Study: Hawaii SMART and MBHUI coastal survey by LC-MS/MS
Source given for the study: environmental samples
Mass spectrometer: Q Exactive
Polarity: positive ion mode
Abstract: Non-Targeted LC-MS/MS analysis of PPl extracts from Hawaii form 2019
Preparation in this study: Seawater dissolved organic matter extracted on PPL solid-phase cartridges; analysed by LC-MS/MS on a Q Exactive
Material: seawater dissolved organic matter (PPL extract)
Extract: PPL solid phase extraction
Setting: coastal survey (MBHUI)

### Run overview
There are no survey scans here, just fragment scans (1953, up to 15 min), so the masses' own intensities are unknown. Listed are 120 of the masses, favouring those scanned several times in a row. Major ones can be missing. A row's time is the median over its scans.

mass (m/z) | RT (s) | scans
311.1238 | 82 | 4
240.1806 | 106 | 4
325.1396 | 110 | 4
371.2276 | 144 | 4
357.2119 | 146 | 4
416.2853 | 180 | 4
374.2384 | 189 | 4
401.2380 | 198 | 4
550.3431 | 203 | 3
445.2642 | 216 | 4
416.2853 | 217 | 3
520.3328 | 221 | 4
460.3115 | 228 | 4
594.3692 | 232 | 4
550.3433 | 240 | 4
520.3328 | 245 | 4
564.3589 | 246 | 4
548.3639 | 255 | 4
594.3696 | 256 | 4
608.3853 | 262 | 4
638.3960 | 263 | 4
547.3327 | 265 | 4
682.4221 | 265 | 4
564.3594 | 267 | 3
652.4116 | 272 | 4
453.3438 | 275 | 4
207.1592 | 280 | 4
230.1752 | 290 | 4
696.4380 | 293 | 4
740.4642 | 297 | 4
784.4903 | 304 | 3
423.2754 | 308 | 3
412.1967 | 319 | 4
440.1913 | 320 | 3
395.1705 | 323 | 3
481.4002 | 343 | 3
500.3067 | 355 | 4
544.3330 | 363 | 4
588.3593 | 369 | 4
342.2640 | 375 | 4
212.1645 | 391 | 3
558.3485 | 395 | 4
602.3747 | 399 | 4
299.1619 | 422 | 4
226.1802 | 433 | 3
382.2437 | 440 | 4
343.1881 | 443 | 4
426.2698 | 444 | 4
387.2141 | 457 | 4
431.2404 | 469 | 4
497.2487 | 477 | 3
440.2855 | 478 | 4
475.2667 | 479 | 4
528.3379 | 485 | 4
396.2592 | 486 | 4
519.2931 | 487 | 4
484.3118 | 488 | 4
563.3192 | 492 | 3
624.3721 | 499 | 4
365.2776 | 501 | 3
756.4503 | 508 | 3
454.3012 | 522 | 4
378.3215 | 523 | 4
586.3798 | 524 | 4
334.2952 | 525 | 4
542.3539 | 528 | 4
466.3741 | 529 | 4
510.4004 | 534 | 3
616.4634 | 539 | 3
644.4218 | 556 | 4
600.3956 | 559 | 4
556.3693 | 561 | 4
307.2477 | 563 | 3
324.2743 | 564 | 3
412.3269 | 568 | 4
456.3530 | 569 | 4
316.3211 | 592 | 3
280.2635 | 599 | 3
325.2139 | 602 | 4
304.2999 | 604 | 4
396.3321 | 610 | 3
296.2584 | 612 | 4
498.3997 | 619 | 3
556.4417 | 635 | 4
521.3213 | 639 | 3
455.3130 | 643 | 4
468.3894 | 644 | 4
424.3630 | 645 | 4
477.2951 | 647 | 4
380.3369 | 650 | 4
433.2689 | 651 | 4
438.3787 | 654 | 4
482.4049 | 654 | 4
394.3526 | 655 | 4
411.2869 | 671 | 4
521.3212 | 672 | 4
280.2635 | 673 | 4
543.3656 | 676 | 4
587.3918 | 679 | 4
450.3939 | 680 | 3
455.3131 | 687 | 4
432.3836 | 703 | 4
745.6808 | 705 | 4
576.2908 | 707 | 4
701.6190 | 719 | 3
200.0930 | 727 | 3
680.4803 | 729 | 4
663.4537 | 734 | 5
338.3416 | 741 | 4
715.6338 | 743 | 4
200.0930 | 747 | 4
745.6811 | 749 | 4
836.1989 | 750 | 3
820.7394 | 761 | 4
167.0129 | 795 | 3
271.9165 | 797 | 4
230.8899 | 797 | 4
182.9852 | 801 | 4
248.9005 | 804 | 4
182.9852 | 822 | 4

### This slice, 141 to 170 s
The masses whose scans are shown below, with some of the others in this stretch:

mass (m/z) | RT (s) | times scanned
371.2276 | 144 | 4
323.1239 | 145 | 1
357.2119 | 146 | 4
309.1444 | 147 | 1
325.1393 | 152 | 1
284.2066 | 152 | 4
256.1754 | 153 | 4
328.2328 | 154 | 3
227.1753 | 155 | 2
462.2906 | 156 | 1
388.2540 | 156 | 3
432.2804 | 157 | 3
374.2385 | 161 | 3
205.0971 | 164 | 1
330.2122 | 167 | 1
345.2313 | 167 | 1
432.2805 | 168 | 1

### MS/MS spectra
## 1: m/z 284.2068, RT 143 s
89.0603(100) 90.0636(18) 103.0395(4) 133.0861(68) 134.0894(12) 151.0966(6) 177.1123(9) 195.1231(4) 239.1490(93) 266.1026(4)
Tentatively 3,6,9,12,15-Pentaoxaheptadecan-1-ol, CCOCCOCCOCCOCCOCCO (C12H26O6, [M+NH4]+).
Fragment ions:
  m/z 89.0603 C4H9O2+
  m/z 103.0395 C4H7O3+
  m/z 151.0966 C6H15O4+
  m/z 195.1231 C8H19O5+
  m/z 239.1490 C10H23O6+
Possible structures for C12H26O6 [M+NH4]+ (probability):
  3,6,9,12,15-Pentaoxaheptadecan-1-ol, CCOCCOCCOCCOCCOCCO: 55%
  something else: 45%

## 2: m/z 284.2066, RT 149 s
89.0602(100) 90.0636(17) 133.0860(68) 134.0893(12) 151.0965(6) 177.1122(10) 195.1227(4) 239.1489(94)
Tentatively 3,6,9,12,15-Pentaoxaheptadecan-1-ol, CCOCCOCCOCCOCCOCCO (C12H26O6, [M+NH4]+).
Fragment ions:
  m/z 89.0602 C4H9O2+
  m/z 151.0965 C6H15O4+
  m/z 195.1227 C8H19O5+
  m/z 239.1489 C10H23O6+
Possible structures for C12H26O6 [M+NH4]+ (probability):
  3,6,9,12,15-Pentaoxaheptadecan-1-ol, CCOCCOCCOCCOCCOCCO: 55%
  something else: 45%

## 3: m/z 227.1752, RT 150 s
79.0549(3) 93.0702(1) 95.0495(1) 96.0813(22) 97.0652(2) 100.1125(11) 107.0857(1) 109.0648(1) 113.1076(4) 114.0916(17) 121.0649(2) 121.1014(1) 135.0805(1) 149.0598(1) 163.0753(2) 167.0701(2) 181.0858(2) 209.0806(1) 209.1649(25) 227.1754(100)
Ion formula C12H23N2O2+; adduct and structure open.
Fragment ions:
  m/z 79.0549 C6H7+
  m/z 93.0702 C7H9+
  m/z 95.0495 C6H7O+
  m/z 96.0813 C6H10N+
  m/z 97.0652 C6H9O+
  m/z 100.1125 C6H14N+
  m/z 107.0857 C8H11+
  m/z 109.0648 C7H9O+
  m/z 113.1076 C6H13N2+
  m/z 114.0916 C6H12NO+
  m/z 121.0649 C8H9O+
  m/z 121.1014 C9H13+
  m/z 135.0805 C9H11O+
  m/z 209.1649 C12H21N2O+
  m/z 227.1754 precursor

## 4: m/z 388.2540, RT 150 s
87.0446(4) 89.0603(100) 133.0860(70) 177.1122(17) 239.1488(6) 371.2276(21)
Octaethylene glycol, OCCOCCOCCOCCOCCOCCOCCOCCO; C16H34O9, [M+NH4]+. No standard was run.
Fragment ions:
  m/z 87.0446 C4H7O2+
  m/z 89.0603 C4H9O2+
  m/z 177.1122 C8H17O4+
  m/z 239.1488 C10H23O6+
  m/z 371.2276 C16H35O9+
Possible structures for C16H34O9 [M+NH4]+ (probability):
  Octaethylene glycol, OCCOCCOCCOCCOCCOCCOCCOCCO: 90%
  something else: 10%

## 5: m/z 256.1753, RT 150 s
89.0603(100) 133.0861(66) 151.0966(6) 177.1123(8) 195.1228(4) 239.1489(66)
pentaethylene glycol, OCCOCCOCCOCCOCCO; C10H22O6, [M+NH4]+. No standard was run.
Fragment ions:
  m/z 89.0603 C4H9O2+
  m/z 151.0966 C6H15O4+
  m/z 177.1123 C8H17O4+
  m/z 195.1228 C8H19O5+
  m/z 239.1489 C10H23O6+
Possible structures for C10H22O6 [M+NH4]+ (probability):
  pentaethylene glycol, OCCOCCOCCOCCOCCO: 91%
  something else: 9%

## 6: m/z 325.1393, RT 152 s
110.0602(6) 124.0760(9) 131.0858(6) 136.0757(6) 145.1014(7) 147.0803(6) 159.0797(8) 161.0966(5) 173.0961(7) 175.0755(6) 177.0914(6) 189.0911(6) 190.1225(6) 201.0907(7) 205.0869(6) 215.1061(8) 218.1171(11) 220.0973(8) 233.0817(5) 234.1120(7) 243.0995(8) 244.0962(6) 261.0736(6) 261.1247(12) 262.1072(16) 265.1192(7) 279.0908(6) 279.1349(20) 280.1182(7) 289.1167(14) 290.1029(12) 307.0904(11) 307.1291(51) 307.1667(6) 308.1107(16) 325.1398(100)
Ion formula C15H21N2O6+; adduct and structure open.
Fragment ions:
  m/z 110.0602 C6H8NO+
  m/z 124.0760 C7H10NO+
  m/z 131.0858 C10H11+
  m/z 136.0757 C8H10NO+
  m/z 145.1014 C11H13+
  m/z 147.0803 C10H11O+
  m/z 161.0966 C11H13O+
  m/z 173.0961 C12H13O+
  m/z 175.0755 C11H11O2+
  m/z 177.0914 C11H13O2+
  m/z 189.0911 C12H13O2+
  m/z 190.1225 C12H16NO+
  m/z 201.0907 C13H13O2+
  m/z 205.0869 C12H13O3+
  m/z 220.0973 C12H14NO3+
  m/z 233.0817 C13H13O4+
  m/z 261.1247 C14H17N2O3+
  m/z 265.1192 C13H17N2O4+
  m/z 279.1349 C14H19N2O4+
  m/z 280.1182 C14H18NO5+
  m/z 290.1029 C15H16NO5+
  m/z 307.1291 C15H19N2O5+
  m/z 325.1398 precursor

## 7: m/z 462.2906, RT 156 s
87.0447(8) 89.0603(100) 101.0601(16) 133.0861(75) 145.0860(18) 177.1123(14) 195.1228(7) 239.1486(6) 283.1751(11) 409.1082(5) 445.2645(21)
Likely formula C19H40O11 ([M+NH4]+, ion C19H44NO11+).
Fragment ions:
  m/z 87.0447 C4H7O2+
  m/z 89.0603 C4H9O2+
  m/z 101.0601 C5H9O2+
  m/z 145.0860 C7H13O3+
  m/z 177.1123 C8H17O4+
  m/z 195.1228 C8H19O5+
  m/z 283.1751 C12H27O7+
  m/z 445.2645 C19H41O11+

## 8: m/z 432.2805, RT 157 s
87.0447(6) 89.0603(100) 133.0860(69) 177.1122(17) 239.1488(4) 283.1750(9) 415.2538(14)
[M+NH4]+ of C18H38O10, probably Nonaethylene glycol, OCCOCCOCCOCCOCCOCCOCCOCCOCCO.
Fragment ions:
  m/z 87.0447 C4H7O2+
  m/z 89.0603 C4H9O2+
  m/z 177.1122 C8H17O4+
  m/z 239.1488 C10H23O6+
  m/z 415.2538 C18H39O10+
Possible structures for C18H38O10 [M+NH4]+ (probability):
  Nonaethylene glycol, OCCOCCOCCOCCOCCOCCOCCOCCOCCO: 88%
  something else: 12%

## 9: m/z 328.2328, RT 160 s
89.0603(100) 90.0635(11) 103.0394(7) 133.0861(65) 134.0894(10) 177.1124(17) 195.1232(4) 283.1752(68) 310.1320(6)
Tentatively CCOCCOCCOCCOCCOCCOCCO (C14H30O7, [M+NH4]+).
Fragment ions:
  m/z 89.0603 C4H9O2+
  m/z 103.0394 C4H7O3+
  m/z 177.1124 C8H17O4+
  m/z 195.1232 C8H19O5+
  m/z 283.1752 C12H27O7+
Possible structures for C14H30O7 [M+NH4]+ (probability):
  CCOCCOCCOCCOCCOCCOCCO: 60%
  something else: 40%

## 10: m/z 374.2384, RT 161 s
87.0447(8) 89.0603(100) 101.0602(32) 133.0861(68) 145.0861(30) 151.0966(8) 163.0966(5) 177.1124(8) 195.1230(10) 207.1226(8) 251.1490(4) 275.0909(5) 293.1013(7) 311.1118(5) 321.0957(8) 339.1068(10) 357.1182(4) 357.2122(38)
Likely formula C15H32O9 ([M+NH4]+, ion C15H36NO9+). Likely class: Glycerolipids.
Fragment ions:
  m/z 87.0447 C4H7O2+
  m/z 89.0603 C4H9O2+
  m/z 101.0602 C5H9O2+
  m/z 145.0861 C7H13O3+
  m/z 151.0966 C6H15O4+
  m/z 163.0966 C7H15O4+
  m/z 177.1124 C8H17O4+
  m/z 195.1230 C8H19O5+
  m/z 357.2122 C15H33O9+

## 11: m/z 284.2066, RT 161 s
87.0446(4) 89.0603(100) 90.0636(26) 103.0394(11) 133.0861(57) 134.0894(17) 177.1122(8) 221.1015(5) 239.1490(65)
Tentatively 3,6,9,12,15-Pentaoxaheptadecan-1-ol, CCOCCOCCOCCOCCOCCO (C12H26O6, [M+NH4]+). Likely class: Organooxygen compounds.
Fragment ions:
  m/z 87.0446 C4H7O2+
  m/z 89.0603 C4H9O2+
  m/z 103.0394 C4H7O3+
  m/z 239.1490 C10H23O6+
Possible structures for C12H26O6 [M+NH4]+ (probability):
  3,6,9,12,15-Pentaoxaheptadecan-1-ol, CCOCCOCCOCCOCCOCCO: 54%
  something else: 46%

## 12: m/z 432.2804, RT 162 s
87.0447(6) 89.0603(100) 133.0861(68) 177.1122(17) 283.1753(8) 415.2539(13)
[M+NH4]+ of C18H38O10, probably Nonaethylene glycol, OCCOCCOCCOCCOCCOCCOCCOCCOCCO. Likely class: Organooxygen compounds.
Fragment ions:
  m/z 87.0447 C4H7O2+
  m/z 89.0603 C4H9O2+
  m/z 177.1122 C8H17O4+
  m/z 283.1753 C12H27O7+
  m/z 415.2539 C18H39O10+
Possible structures for C18H38O10 [M+NH4]+ (probability):
  Nonaethylene glycol, OCCOCCOCCOCCOCCOCCOCCOCCOCCO: 88%
  something else: 12%

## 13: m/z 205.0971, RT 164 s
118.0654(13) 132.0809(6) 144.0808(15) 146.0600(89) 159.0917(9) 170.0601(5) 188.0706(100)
C11H12N2O2, seen as [M+H]+. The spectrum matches Tryptophan, NC(Cc1c[nH]c2ccccc12)C(=O)O (MSI level 2). Alternative with the same formula: O=C(O)CNCc1c[nH]c2ccccc12.
Fragment ions:
  m/z 118.0654 C8H8N+
  m/z 132.0809 C9H10N+
  m/z 144.0808 C10H10N+
  m/z 146.0600 C9H8NO+
  m/z 159.0917 C10H11N2+
  m/z 170.0601 C11H8NO+
  m/z 188.0706 C11H10NO2+

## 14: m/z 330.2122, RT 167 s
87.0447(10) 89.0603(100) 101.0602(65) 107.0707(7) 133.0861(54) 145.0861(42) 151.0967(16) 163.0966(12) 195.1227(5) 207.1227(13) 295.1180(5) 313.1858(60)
Likely formula C13H28O8 ([M+NH4]+, ion C13H32NO8+). Likely class: Glycerolipids.
Fragment ions:
  m/z 87.0447 C4H7O2+
  m/z 89.0603 C4H9O2+
  m/z 101.0602 C5H9O2+
  m/z 107.0707 C4H11O3+
  m/z 145.0861 C7H13O3+
  m/z 151.0967 C6H15O4+
  m/z 163.0966 C7H15O4+
  m/z 195.1227 C8H19O5+
  m/z 313.1858 C13H29O8+
Possible structures for C13H28O8 [M+NH4]+ (probability):
  OCCOCCOCCOCC(O)COCCOCCO (in silico): 7%
  OCCOCCOCCOCCOCC(O)COCCO (in silico): 4%
  pentaerythritol ethoxylate (3/4 EO/OH), OCCOCC(COCCO)(COCCO)COCCO: 3%
  something else: 86%

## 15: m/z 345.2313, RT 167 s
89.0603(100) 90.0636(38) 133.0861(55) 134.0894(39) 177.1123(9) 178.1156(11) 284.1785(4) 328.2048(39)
[M+NH4]+ of C14H30O8, probably heptaethylene glycol, OCCOCCOCCOCCOCCOCCOCCO. What was isolated is the M+1 isotope of that ion.

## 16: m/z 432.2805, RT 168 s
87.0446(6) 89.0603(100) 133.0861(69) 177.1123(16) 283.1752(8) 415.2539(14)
[M+NH4]+ of C18H38O10, probably Nonaethylene glycol, OCCOCCOCCOCCOCCOCCOCCOCCOCCO. Likely class: Organooxygen compounds.
Fragment ions:
  m/z 87.0446 C4H7O2+
  m/z 89.0603 C4H9O2+
  m/z 177.1123 C8H17O4+
  m/z 283.1752 C12H27O7+
  m/z 415.2539 C18H39O10+
Possible structures for C18H38O10 [M+NH4]+ (probability):
  Nonaethylene glycol, OCCOCCOCCOCCOCCOCCOCCOCCOCCO: 88%
  something else: 12%

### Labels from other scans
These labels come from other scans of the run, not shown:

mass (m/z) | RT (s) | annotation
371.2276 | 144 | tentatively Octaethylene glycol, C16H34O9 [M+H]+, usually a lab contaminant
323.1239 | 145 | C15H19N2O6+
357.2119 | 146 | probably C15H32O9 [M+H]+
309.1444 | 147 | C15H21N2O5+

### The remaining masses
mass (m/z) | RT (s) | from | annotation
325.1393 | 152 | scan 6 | C15H21N2O6+
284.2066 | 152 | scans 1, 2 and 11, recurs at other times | tentatively 3,6,9,12,15-Pentaoxaheptadecan-1-ol, C12H26O6 [M+NH4]+, usually a lab contaminant (perhaps background, or a peak's tail)
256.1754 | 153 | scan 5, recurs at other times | pentaethylene glycol, C10H22O6 [M+NH4]+, usually a lab contaminant (perhaps background, or a peak's tail)
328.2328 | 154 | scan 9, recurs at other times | tentatively CCOCCOCCOCCOCCOCCOCCO, C14H30O7 [M+NH4]+, usually a lab contaminant (perhaps background, or a peak's tail)
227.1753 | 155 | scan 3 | C12H23N2O2+
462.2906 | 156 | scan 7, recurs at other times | probably C19H40O11 [M+NH4]+ (perhaps background, or a peak's tail)
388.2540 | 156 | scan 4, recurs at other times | Octaethylene glycol, C16H34O9 [M+NH4]+, usually a lab contaminant (perhaps background, or a peak's tail)
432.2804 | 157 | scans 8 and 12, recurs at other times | likely Nonaethylene glycol, C18H38O10 [M+NH4]+, usually a lab contaminant (perhaps background, or a peak's tail)
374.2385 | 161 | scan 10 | probably C15H32O9 [M+NH4]+
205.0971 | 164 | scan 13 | putatively Tryptophan or an isomer, C11H12N2O2 [M+H]+
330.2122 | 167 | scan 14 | probably C13H28O8 [M+NH4]+
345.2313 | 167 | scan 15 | perhaps an isotope peak of C14H34NO8+
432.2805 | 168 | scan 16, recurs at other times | likely Nonaethylene glycol, C18H38O10 [M+NH4]+, usually a lab contaminant (perhaps background, or a peak's tail)